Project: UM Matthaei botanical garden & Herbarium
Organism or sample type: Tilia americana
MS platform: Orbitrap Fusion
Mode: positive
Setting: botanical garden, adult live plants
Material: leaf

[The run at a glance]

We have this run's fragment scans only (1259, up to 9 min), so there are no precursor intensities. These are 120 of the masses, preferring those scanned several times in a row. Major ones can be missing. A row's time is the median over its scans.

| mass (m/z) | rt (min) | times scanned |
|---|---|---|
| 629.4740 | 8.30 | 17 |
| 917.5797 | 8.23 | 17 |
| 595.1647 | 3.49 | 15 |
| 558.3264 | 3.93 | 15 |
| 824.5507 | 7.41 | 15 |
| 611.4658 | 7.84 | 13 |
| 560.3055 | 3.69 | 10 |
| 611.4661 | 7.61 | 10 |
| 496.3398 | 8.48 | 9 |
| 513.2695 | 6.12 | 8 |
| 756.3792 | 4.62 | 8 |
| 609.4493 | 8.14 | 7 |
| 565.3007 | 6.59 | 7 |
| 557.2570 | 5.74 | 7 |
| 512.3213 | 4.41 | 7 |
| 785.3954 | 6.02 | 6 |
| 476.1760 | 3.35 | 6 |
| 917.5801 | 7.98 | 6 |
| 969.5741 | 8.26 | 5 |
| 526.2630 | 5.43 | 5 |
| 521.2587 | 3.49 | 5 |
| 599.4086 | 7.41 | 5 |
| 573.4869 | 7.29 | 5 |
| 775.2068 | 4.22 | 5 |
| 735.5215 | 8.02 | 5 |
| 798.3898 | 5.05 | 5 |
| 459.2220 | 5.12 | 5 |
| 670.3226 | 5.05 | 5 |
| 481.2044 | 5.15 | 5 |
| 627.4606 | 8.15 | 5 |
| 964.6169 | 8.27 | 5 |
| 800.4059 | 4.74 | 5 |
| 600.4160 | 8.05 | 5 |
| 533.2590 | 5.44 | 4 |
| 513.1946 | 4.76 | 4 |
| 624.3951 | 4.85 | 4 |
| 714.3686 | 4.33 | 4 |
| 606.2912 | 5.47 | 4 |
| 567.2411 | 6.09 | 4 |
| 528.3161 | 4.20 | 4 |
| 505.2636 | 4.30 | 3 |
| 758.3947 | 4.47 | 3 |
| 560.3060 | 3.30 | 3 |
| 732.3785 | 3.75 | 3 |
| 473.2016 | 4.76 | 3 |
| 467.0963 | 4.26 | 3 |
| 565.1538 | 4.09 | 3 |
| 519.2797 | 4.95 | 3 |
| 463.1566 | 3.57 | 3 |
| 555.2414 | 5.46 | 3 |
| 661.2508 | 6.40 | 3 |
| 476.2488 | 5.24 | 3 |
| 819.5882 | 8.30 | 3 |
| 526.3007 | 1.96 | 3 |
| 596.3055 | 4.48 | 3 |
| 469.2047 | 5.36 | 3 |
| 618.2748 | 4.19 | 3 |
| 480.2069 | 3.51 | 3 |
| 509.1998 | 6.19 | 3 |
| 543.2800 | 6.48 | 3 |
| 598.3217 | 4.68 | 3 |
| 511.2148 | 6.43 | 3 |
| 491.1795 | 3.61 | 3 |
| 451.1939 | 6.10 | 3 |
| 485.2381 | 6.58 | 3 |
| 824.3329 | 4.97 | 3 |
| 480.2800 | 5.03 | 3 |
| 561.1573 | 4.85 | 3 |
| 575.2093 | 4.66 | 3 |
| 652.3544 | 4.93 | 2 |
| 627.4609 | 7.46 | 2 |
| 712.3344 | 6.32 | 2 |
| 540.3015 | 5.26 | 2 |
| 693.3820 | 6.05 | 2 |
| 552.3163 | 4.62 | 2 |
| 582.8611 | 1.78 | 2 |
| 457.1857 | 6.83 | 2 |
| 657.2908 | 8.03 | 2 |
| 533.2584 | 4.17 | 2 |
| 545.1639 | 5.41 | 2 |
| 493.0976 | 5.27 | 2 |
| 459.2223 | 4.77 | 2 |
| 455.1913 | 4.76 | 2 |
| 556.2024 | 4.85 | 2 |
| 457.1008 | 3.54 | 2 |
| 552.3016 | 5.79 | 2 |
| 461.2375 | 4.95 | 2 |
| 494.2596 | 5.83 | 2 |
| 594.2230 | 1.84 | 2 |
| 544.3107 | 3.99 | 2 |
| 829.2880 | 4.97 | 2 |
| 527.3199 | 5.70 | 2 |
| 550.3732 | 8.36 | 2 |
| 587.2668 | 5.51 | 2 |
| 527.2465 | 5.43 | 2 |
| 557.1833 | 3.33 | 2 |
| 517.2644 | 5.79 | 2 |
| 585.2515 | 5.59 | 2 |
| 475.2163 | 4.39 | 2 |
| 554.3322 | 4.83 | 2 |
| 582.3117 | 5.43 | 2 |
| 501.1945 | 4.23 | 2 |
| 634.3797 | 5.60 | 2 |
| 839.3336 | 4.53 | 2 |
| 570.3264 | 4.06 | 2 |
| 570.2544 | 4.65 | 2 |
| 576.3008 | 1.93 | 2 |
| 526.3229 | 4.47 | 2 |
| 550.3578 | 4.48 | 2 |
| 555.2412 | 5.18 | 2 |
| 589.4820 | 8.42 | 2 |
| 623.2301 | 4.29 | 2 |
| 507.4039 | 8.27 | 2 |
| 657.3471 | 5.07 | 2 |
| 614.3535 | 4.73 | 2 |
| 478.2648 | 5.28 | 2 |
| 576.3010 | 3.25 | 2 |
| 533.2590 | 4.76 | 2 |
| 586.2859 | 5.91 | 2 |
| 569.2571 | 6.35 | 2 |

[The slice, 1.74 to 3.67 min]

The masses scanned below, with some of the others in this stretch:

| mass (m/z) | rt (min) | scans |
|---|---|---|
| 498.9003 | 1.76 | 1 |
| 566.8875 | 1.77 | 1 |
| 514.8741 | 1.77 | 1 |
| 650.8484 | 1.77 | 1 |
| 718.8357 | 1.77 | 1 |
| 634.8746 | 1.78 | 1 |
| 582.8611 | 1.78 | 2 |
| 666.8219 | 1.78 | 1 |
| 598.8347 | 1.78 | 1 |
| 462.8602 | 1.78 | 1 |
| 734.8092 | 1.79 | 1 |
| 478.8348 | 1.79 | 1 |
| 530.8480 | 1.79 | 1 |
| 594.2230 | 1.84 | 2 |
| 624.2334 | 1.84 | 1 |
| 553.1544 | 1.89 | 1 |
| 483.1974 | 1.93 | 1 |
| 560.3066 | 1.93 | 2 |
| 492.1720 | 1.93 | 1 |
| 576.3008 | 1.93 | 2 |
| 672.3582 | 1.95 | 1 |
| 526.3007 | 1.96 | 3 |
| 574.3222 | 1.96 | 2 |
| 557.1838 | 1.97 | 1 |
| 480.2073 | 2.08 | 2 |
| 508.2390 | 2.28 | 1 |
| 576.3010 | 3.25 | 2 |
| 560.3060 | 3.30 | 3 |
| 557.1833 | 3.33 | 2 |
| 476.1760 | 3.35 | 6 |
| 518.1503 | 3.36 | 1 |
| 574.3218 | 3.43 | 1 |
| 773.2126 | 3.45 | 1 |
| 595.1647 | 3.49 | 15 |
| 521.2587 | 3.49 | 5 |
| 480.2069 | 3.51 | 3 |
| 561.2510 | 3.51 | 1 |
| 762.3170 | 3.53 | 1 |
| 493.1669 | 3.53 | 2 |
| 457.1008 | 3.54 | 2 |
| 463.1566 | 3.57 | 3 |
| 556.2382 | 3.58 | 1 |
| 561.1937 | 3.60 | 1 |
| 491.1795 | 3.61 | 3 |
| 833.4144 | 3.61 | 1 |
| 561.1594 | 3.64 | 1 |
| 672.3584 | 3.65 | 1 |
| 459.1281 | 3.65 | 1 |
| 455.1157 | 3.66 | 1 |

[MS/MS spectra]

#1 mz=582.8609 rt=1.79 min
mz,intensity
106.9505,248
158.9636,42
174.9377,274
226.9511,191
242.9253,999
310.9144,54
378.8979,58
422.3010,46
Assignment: Reads as inorganic or metal-containing ion.

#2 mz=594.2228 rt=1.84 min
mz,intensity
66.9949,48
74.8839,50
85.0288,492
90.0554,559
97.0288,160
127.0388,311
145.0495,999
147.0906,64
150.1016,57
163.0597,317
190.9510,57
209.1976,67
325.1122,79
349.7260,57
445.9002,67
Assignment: Ion formula C21H40NO18+; adduct and structure open. Likely class: Organooxygen compounds.
Peaks: 325.1122: C12H21O10+; 163.0597: C6H11O5+; 145.0495: C6H9O4+; 127.0388: C6H7O3+; 97.0288: C5H5O2+; 85.0288: C4H5O2+

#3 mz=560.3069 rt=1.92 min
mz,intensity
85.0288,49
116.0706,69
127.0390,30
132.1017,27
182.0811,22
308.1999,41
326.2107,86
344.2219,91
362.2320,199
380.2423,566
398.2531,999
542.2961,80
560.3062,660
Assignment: Likely formula C27H45NO11 ([M+H]+, ion C27H46NO11+).
Peaks: 560.3062: precursor; 542.2961: C27H44NO10+ loss of H2O; 398.2531: C21H36NO6+; 380.2423: C21H34NO5+; 362.2320: C21H32NO4+; 116.0706: C5H10NO2+; 85.0288: C4H5O2+
Possible structures for C27H45NO11 [M+H]+ (probability): OCC1NC(C(O)CCCCCCC(O)C(O)Cc2ccccc2)C(OC2OC(CO)C(O)C(O)C2O)C1O (in silico): 7%; OCC1NC(C(O)CCCCCCC(O)C(O)Cc2ccccc2)C(O)C1OC1OC(CO)C(O)C(O)C1O (in silico): 4%; not listed: 89%

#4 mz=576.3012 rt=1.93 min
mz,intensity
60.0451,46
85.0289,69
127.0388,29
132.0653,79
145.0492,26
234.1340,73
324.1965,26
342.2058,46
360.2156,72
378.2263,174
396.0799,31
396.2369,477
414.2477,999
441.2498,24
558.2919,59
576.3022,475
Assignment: Ion formula C27H46NO12+; adduct and structure open.
Peaks: 576.3022: precursor; 558.2919: C27H44NO11+ loss of H2O; 414.2477: C21H36NO7+; 396.2369: C21H34NO6+; 378.2263: C21H32NO5+; 234.1340: C10H20NO5+; 132.0653: C5H10NO3+; 85.0289: C4H5O2+; 60.0451: C2H6NO+

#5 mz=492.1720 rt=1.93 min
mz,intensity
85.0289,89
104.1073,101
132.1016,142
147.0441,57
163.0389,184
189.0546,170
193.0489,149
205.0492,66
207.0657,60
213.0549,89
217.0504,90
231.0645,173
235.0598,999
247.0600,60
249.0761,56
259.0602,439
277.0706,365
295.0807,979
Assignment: Likely formula C20H26O13 ([M+NH4]+, ion C20H30NO13+).
Peaks: 295.0807: C14H15O7+; 259.0602: C14H11O5+; 249.0761: C13H13O5+; 247.0600: C13H11O5+; 235.0598: C12H11O5+; 231.0645: C13H11O4+; 217.0504: C12H9O4+; 213.0549: C13H9O3+; 207.0657: C11H11O4+; 205.0492: C11H9O4+; 193.0489: C10H9O4+; 189.0546: C11H9O3+; 163.0389: C9H7O3+; 147.0441: C9H7O2+; 85.0289: C4H5O2+

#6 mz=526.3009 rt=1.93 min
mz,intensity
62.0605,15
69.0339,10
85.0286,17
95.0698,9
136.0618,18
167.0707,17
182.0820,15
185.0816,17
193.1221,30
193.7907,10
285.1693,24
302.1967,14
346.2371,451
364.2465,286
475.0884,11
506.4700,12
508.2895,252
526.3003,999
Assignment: Likely formula C27H43NO9 ([M+H]+, ion C27H44NO9+).
Peaks: 526.3003: precursor; 508.2895: C27H42NO8+ loss of H2O; 346.2371: C21H32NO3+; 285.1693: C15H25O5+; 193.1221: C12H17O2+

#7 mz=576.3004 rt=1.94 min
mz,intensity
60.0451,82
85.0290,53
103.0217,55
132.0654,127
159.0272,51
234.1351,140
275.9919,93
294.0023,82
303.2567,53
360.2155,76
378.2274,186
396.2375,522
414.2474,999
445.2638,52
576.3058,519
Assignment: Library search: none. No confident formula. Precursor loses C6H10O5 to 414.2474, C6H12O6 to 396.2375. Fragments with one fitting formula: 132.0654 C5H10NO3+, 85.0290 C4H5O2+, 60.0451 C2H6NO+.

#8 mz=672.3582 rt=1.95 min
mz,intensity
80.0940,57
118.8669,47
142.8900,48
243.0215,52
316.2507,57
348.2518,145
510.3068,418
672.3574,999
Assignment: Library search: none. No confident formula. Precursor loses C6H10O5 to 510.3068, C12H20O10 to 348.2518.

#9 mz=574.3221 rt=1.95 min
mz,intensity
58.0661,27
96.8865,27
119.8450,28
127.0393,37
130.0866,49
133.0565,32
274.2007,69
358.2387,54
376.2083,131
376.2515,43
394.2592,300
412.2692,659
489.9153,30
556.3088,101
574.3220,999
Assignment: Likely formula C28H47NO11 ([M+H]+, ion C28H48NO11+).
Peaks: 574.3220: precursor; 556.3088: C28H46NO10+ loss of H2O; 412.2692: C22H38NO6+; 394.2592: C22H36NO5+; 274.2007: C14H28NO4+; 130.0866: C6H12NO2+; 127.0393: C6H7O3+; 58.0661: C3H8N+

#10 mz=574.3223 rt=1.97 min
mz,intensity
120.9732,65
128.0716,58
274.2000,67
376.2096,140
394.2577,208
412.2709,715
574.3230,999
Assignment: Likely formula C28H47NO11 ([M+H]+, ion C28H48NO11+).
Peaks: 574.3230: precursor; 412.2709: C22H38NO6+; 394.2577: C22H36NO5+; 274.2000: C14H28NO4+

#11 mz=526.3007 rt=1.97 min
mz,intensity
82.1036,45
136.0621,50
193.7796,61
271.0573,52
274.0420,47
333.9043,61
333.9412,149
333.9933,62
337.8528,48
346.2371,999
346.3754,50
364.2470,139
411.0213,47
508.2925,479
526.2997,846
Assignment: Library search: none. Candidate ion formulas, none certain: C27H44NO9+, score 0.90. If right, neutral C27H43NO9, [M+H]+. Assuming C27H44NO9+: assigned ions: 508.2925 C27H42NO8+, 364.2470 C21H34NO4+, 346.2371 C21H32NO3+. Precursor loses C6H10O5 to 364.2470, C6H12O6 to 346.2371.

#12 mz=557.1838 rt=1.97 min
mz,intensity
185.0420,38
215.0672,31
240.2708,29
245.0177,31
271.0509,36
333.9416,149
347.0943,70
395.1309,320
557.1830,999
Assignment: Likely formula C23H34O14 ([M+Na]+, ion C23H34NaO14+).
Peaks: 557.1830: precursor; 395.1309: C17H24NaO9+; 347.0943: C12H20NaO10+; 215.0672: C11H12NaO3+; 185.0420: C6H10NaO5+

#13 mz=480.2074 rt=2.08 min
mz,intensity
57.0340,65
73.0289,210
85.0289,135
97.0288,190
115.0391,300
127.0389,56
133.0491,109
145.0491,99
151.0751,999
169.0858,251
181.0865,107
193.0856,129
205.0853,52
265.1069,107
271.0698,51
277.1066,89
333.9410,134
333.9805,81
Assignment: Likely formula C20H30O12 ([M+NH4]+, ion C20H34NO12+). Likely class: Organooxygen compounds.
Peaks: 205.0853: C12H13O3+; 193.0856: C11H13O3+; 181.0865: C10H13O3+; 169.0858: C9H13O3+; 151.0751: C9H11O2+; 145.0491: C6H9O4+; 133.0491: C5H9O4+; 127.0389: C6H7O3+; 115.0391: C5H7O3+; 97.0288: C5H5O2+; 85.0289: C4H5O2+; 73.0289: C3H5O2+; 57.0340: C3H5O+
Possible structures for C20H30O12 [M+NH4]+ (probability): COc1ccc(CCOC2OC(COC3OCC(O)C(O)C3O)C(O)C(O)C2O)cc1O (in silico): 4%; COc1cc(CCOC2OC(COC3OCC(O)C(O)C3O)C(O)C(O)C2O)ccc1O (in silico): 4%; COc1cc(CCO)ccc1OC1OC(COC2OCC(O)C(O)C2O)C(O)C(O)C1O (in silico): 3%; not listed: 89%

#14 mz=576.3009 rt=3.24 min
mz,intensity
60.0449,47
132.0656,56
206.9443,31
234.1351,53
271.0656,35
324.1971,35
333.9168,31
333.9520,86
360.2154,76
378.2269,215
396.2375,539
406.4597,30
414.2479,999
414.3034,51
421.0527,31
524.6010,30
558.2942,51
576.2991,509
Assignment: Likely formula C27H45NO12 ([M+H]+, ion C27H46NO12+).
Peaks: 576.2991: precursor; 414.2479: C21H36NO7+; 396.2375: C21H34NO6+; 378.2269: C21H32NO5+; 132.0656: C5H10NO3+; 60.0449: C2H6NO+
Possible structures for C27H45NO12 [M+H]+ (probability): OCC1NC(C(O)C(O)CCCCCCC(O)C(O)c2ccccc2)C(OC2OC(CO)C(O)C(O)C2O)C1O: 10%; OCC1NC(C(O)CCCCCCC(O)C(O)Cc2ccc(O)cc2)C(OC2OC(CO)C(O)C(O)C2O)C1O (in silico): 4%; not listed: 86%

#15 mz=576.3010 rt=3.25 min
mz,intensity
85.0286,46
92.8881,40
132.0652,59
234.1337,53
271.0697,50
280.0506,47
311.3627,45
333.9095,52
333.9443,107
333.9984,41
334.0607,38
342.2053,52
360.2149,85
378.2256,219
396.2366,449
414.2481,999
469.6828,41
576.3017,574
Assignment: Likely formula C27H45NO12 ([M+H]+, ion C27H46NO12+).
Peaks: 576.3017: precursor; 414.2481: C21H36NO7+; 396.2366: C21H34NO6+; 280.0506: C5H14NO12+; 234.1337: C10H20NO5+; 132.0652: C5H10NO3+; 85.0286: C4H5O2+
Possible structures for C27H45NO12 [M+H]+ (probability): OCC1NC(C(O)C(O)CCCCCCC(O)C(O)c2ccccc2)C(OC2OC(CO)C(O)C(O)C2O)C1O: 10%; OCC1NC(C(O)CCCCCCC(O)C(O)Cc2ccc(O)cc2)C(OC2OC(CO)C(O)C(O)C2O)C1O (in silico): 4%; not listed: 86%

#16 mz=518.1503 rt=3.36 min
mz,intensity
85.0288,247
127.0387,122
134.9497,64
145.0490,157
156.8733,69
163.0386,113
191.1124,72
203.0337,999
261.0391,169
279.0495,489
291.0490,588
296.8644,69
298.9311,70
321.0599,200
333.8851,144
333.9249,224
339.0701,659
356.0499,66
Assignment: Likely formula C21H24O14 ([M+NH4]+, ion C21H28NO14+).
Peaks: 339.0701: C15H15O9+; 321.0599: C15H13O8+; 291.0490: C14H11O7+; 279.0495: C13H11O7+; 261.0391: C13H9O6+; 203.0337: C11H7O4+; 163.0386: C9H7O3+; 145.0490: C6H9O4+; 127.0387: C6H7O3+; 85.0288: C4H5O2+

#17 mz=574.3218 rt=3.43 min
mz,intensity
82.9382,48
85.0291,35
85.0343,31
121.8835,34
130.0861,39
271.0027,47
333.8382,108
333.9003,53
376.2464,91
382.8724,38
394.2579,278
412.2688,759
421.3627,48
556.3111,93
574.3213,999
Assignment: Likely formula C28H47NO11 ([M+H]+, ion C28H48NO11+).
Peaks: 574.3213: precursor; 556.3111: C28H46NO10+ loss of H2O; 412.2688: C22H38NO6+; 394.2579: C22H36NO5+; 130.0861: C6H12NO2+; 85.0291: C4H5O2+

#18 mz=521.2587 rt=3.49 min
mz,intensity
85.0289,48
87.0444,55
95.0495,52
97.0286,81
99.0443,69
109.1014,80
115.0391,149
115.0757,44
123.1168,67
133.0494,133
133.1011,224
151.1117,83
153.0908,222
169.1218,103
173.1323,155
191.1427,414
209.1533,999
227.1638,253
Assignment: Ion formula C24H41O12+; adduct and structure open.
Peaks: 227.1638: C13H23O3+; 209.1533: C13H21O2+; 191.1427: C13H19O+; 173.1323: C13H17+; 169.1218: C10H17O2+; 153.0908: C9H13O2+; 151.1117: C10H15O+; 133.1011: C10H13+; 133.0494: C5H9O4+; 123.1168: C9H15+; 115.0757: C6H11O2+; 115.0391: C5H7O3+; 109.1014: C8H13+; 99.0443: C5H7O2+; 97.0286: C5H5O2+; 95.0495: C6H7O+; 87.0444: C4H7O2+; 85.0289: C4H5O2+

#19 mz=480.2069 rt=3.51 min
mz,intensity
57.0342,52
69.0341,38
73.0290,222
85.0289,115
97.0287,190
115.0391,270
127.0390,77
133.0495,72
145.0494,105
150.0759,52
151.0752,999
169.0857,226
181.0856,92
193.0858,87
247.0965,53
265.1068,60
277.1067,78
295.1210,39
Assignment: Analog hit: 2-(4-Methoxyphenyl)ethyl 6-O-alpha-L-arabinopyranosyl-beta-D-glucopyranoside | COc1ccc(CCOC2OC(COC3OCC(O)C(O)C3O)C(O)C(O)C2O)cc1 | [M+NH4]+ | delta +15.9949 | +O. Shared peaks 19, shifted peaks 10. Likely C20H30O12, observed as [M+NH4]+. Most simply an extra oxygen (hydroxylated or oxidized form), position undetermined. The scaffold is a hypothesis.
Peaks: 247.0965: C14H15O4+; 193.0858: C11H13O3+; 169.0857: C9H13O3+; 151.0752: C9H11O2+; 150.0759: C5H12NO4+; 145.0494: C6H9O4+; 133.0495: C5H9O4+; 127.0390: C6H7O3+; 115.0391: C5H7O3+; 97.0287: C5H5O2+; 85.0289: C4H5O2+; 73.0290: C3H5O2+; 69.0341: C4H5O+; 57.0342: C3H5O+

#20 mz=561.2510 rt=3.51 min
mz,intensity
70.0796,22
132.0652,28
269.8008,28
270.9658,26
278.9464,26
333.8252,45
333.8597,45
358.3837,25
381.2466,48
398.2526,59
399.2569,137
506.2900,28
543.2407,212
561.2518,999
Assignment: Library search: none. Candidate ion formulas, none certain: C21H41N2O15+, score 0.46. Precursor loses H2O to 543.2407. Fragments with one fitting formula: 132.0652 C5H10NO3+.

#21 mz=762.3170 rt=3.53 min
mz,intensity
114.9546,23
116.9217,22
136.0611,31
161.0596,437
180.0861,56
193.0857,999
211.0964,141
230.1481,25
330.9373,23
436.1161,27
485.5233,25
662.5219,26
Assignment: Likely formula C34H48O18 ([M+NH4]+, ion C34H52NO18+).
Peaks: 211.0964: C11H15O4+; 193.0857: C11H13O3+; 180.0861: C6H14NO5+; 161.0596: C10H9O2+

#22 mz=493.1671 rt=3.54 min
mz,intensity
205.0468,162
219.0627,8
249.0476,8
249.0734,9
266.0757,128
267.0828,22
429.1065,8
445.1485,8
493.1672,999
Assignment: Likely formula C22H30O11 ([M+Na]+, ion C22H30NaO11+).
Peaks: 493.1672: precursor; 445.1485: C21H26NaO9+ loss of CH4O2; 267.0828: C11H16NaO6+; 266.0757: C11H15NaO6+•; 249.0734: C11H14NaO5+; 219.0627: C10H12NaO4+; 205.0468: C9H10NaO4+
Possible structures for C22H30O11 [M+Na]+ (probability): COc1cc(C(O)C(CO)Oc2c(OC)cc(C(O)C(O)CO)cc2OC)cc(OC)c1O (in silico): 18%; not listed: 82%

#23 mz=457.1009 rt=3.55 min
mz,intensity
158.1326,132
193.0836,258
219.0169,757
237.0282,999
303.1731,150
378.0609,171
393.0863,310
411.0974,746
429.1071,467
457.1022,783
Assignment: Reads as metal adduct ion.

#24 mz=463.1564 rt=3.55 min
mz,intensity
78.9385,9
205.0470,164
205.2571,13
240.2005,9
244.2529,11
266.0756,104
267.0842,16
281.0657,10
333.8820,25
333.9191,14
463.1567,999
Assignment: Tentatively COc1cc(C(O)C(CO)Oc2c(OC)cc(C(O)C(O)CO)cc2OC)ccc1O (C21H28O10, [M+Na]+).
Peaks: 463.1567: precursor; 281.0657: C13H13O7+; 267.0842: C11H16NaO6+; 266.0756: C11H15NaO6+•; 205.0470: C9H10NaO4+
Possible structures for C21H28O10 [M+Na]+ (probability): COc1cc(C(O)C(CO)Oc2c(OC)cc(C(O)C(O)CO)cc2OC)ccc1O: 58%; not listed: 42%

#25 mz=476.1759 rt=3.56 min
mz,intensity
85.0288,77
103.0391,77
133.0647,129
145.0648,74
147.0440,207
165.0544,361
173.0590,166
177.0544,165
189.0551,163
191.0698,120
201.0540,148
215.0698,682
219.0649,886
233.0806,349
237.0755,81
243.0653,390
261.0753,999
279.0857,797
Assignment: Tentative composition C20H30NO12+.
Peaks: 279.0857: C14H15O6+; 261.0753: C14H13O5+; 243.0653: C14H11O4+; 237.0755: C12H13O5+; 233.0806: C13H13O4+; 219.0649: C12H11O4+; 215.0698: C13H11O3+; 201.0540: C12H9O3+; 191.0698: C11H11O3+; 189.0551: C11H9O3+; 177.0544: C10H9O3+; 173.0590: C11H9O2+; 165.0544: C9H9O3+; 147.0440: C9H7O2+; 145.0648: C10H9O+; 133.0647: C9H9O+; 103.0391: C4H7O3+; 85.0288: C4H5O2+

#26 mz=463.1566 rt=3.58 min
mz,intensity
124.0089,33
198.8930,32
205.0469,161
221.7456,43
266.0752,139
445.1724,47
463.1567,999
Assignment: Tentatively COc1cc(C(O)C(CO)Oc2c(OC)cc(C(O)C(O)CO)cc2OC)ccc1O (C21H28O10, [M+Na]+). This scan alone may not settle the call.
Peaks: 463.1567: precursor; 266.0752: C11H15NaO6+•; 205.0469: C9H10NaO4+
Possible structures for C21H28O10 [M+Na]+ (probability): COc1cc(C(O)C(CO)Oc2c(OC)cc(C(O)C(O)CO)cc2OC)ccc1O: 55%; not listed: 45%

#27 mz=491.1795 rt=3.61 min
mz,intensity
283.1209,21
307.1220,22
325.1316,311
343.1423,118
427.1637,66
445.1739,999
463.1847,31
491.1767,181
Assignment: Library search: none. Candidate ion formulas, none certain: C25H28N2NaO7+, score 0.21. Precursor loses CH2O2 to 445.1739.

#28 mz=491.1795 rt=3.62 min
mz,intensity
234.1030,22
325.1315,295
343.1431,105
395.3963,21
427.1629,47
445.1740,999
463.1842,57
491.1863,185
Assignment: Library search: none. Candidate ion formulas, none certain: C27H27N2O7+, score 0.17; C25H28N2NaO7+, score 0.13; C18H35O13S+, score 0.09. Precursor loses CH2O2 to 445.1740.

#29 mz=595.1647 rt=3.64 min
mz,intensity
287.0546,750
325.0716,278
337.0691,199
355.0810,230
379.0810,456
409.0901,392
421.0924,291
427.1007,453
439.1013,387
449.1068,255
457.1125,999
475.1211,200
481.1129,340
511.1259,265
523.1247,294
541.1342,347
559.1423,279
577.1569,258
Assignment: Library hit: Vicenin 2; C27H30O15; [M+H]+; O=c1cc(-c2ccc(O)cc2)oc2c(C3OC(CO)C(O)C(O)C3O)c(O)c(C3OC(CO)C(O)C(O)C3O)c(O)c12. Belongs to Phenylpropanoids and polyketides / Flavonoids.
Peaks: 577.1569: C27H29O14+ loss of H2O; 559.1423: C27H27O13+ loss of 2 H2O; 541.1342: C27H25O12+ loss of 3 H2O; 523.1247: C27H23O11+; 511.1259: C26H23O11+; 481.1129: C25H21O10+; 475.1211: C23H23O11+; 457.1125: C23H21O10+; 427.1007: C22H19O9+; 355.0810: C19H15O7+; 337.0691: C19H13O6+; 325.0716: C18H13O6+; 287.0546: C15H11O6+

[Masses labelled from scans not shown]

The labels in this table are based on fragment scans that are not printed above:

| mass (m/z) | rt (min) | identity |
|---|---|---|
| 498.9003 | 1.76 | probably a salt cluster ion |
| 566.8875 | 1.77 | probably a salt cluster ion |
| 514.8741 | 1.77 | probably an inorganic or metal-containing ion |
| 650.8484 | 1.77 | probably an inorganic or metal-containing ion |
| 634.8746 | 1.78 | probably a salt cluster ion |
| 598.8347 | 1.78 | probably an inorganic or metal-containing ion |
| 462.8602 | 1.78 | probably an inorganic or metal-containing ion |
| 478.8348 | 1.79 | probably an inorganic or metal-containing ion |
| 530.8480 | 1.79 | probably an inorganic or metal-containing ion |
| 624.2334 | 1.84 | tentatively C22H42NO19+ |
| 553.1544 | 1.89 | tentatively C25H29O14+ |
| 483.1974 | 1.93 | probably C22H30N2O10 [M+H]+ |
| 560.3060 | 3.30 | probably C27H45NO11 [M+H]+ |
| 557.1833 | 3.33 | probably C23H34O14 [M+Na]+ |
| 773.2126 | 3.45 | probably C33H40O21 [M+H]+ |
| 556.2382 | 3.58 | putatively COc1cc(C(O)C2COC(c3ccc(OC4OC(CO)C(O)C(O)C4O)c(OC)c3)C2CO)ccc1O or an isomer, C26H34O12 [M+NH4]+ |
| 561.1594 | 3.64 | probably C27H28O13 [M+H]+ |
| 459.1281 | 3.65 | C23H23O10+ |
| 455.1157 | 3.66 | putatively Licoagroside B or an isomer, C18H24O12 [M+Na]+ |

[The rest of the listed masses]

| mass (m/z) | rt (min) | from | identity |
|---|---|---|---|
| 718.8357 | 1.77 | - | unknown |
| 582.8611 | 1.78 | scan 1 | probably an inorganic or metal-containing ion |
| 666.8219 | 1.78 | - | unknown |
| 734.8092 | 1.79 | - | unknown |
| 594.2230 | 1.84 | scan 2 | C21H40NO18+ |
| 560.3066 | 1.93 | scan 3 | probably C27H45NO11 [M+H]+ |
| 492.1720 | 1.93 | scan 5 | probably C20H26O13 [M+NH4]+ |
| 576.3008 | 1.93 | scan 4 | C27H46NO12+ |
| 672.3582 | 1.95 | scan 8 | unknown |
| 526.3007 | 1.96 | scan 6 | probably C27H43NO9 [M+H]+ |
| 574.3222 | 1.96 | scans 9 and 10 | probably C28H47NO11 [M+H]+ |
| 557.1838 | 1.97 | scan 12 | probably C23H34O14 [M+Na]+ |
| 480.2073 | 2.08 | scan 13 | probably C20H30O12 [M+NH4]+ |
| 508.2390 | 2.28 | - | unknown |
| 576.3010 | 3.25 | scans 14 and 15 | probably C27H45NO12 [M+H]+ |
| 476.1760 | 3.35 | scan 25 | tentatively C20H30NO12+ |
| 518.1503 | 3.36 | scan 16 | probably C21H24O14 [M+NH4]+ |
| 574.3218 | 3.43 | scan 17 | probably C28H47NO11 [M+H]+ |
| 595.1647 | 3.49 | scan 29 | putatively Vicenin 2, C27H30O15 [M+H]+ |
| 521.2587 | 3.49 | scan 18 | C24H41O12+ |
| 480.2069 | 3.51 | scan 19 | probably C20H30O12 [M+NH4]+ |
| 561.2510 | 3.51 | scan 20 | unknown |
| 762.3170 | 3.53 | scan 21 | probably C34H48O18 [M+NH4]+ |
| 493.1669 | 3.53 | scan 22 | probably C22H30O11 [M+Na]+ |
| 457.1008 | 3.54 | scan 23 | probably a metal adduct ion |
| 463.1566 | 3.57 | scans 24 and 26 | tentatively COc1cc(C(O)C(CO)Oc2c(OC)cc(C(O)C(O)CO)cc2OC)ccc1O, C21H28O10 [M+Na]+ |
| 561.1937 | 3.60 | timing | probably [M+Na]+ of the molecule that gives 556.2382 (C26H34O12) |
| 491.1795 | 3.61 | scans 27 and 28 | unknown |
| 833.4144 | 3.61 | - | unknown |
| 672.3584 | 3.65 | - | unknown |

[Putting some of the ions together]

- At 3.58 min, 2 masses probably come from one molecule, putatively COc1cc(C(O)C2COC(c3ccc(OC4OC(CO)C(O)C(O)C4O)c(OC)c3)C2CO)ccc1O or an isomer (C26H34O12): 556.2382 [M+NH4]+ and 561.1937 [M+Na]+.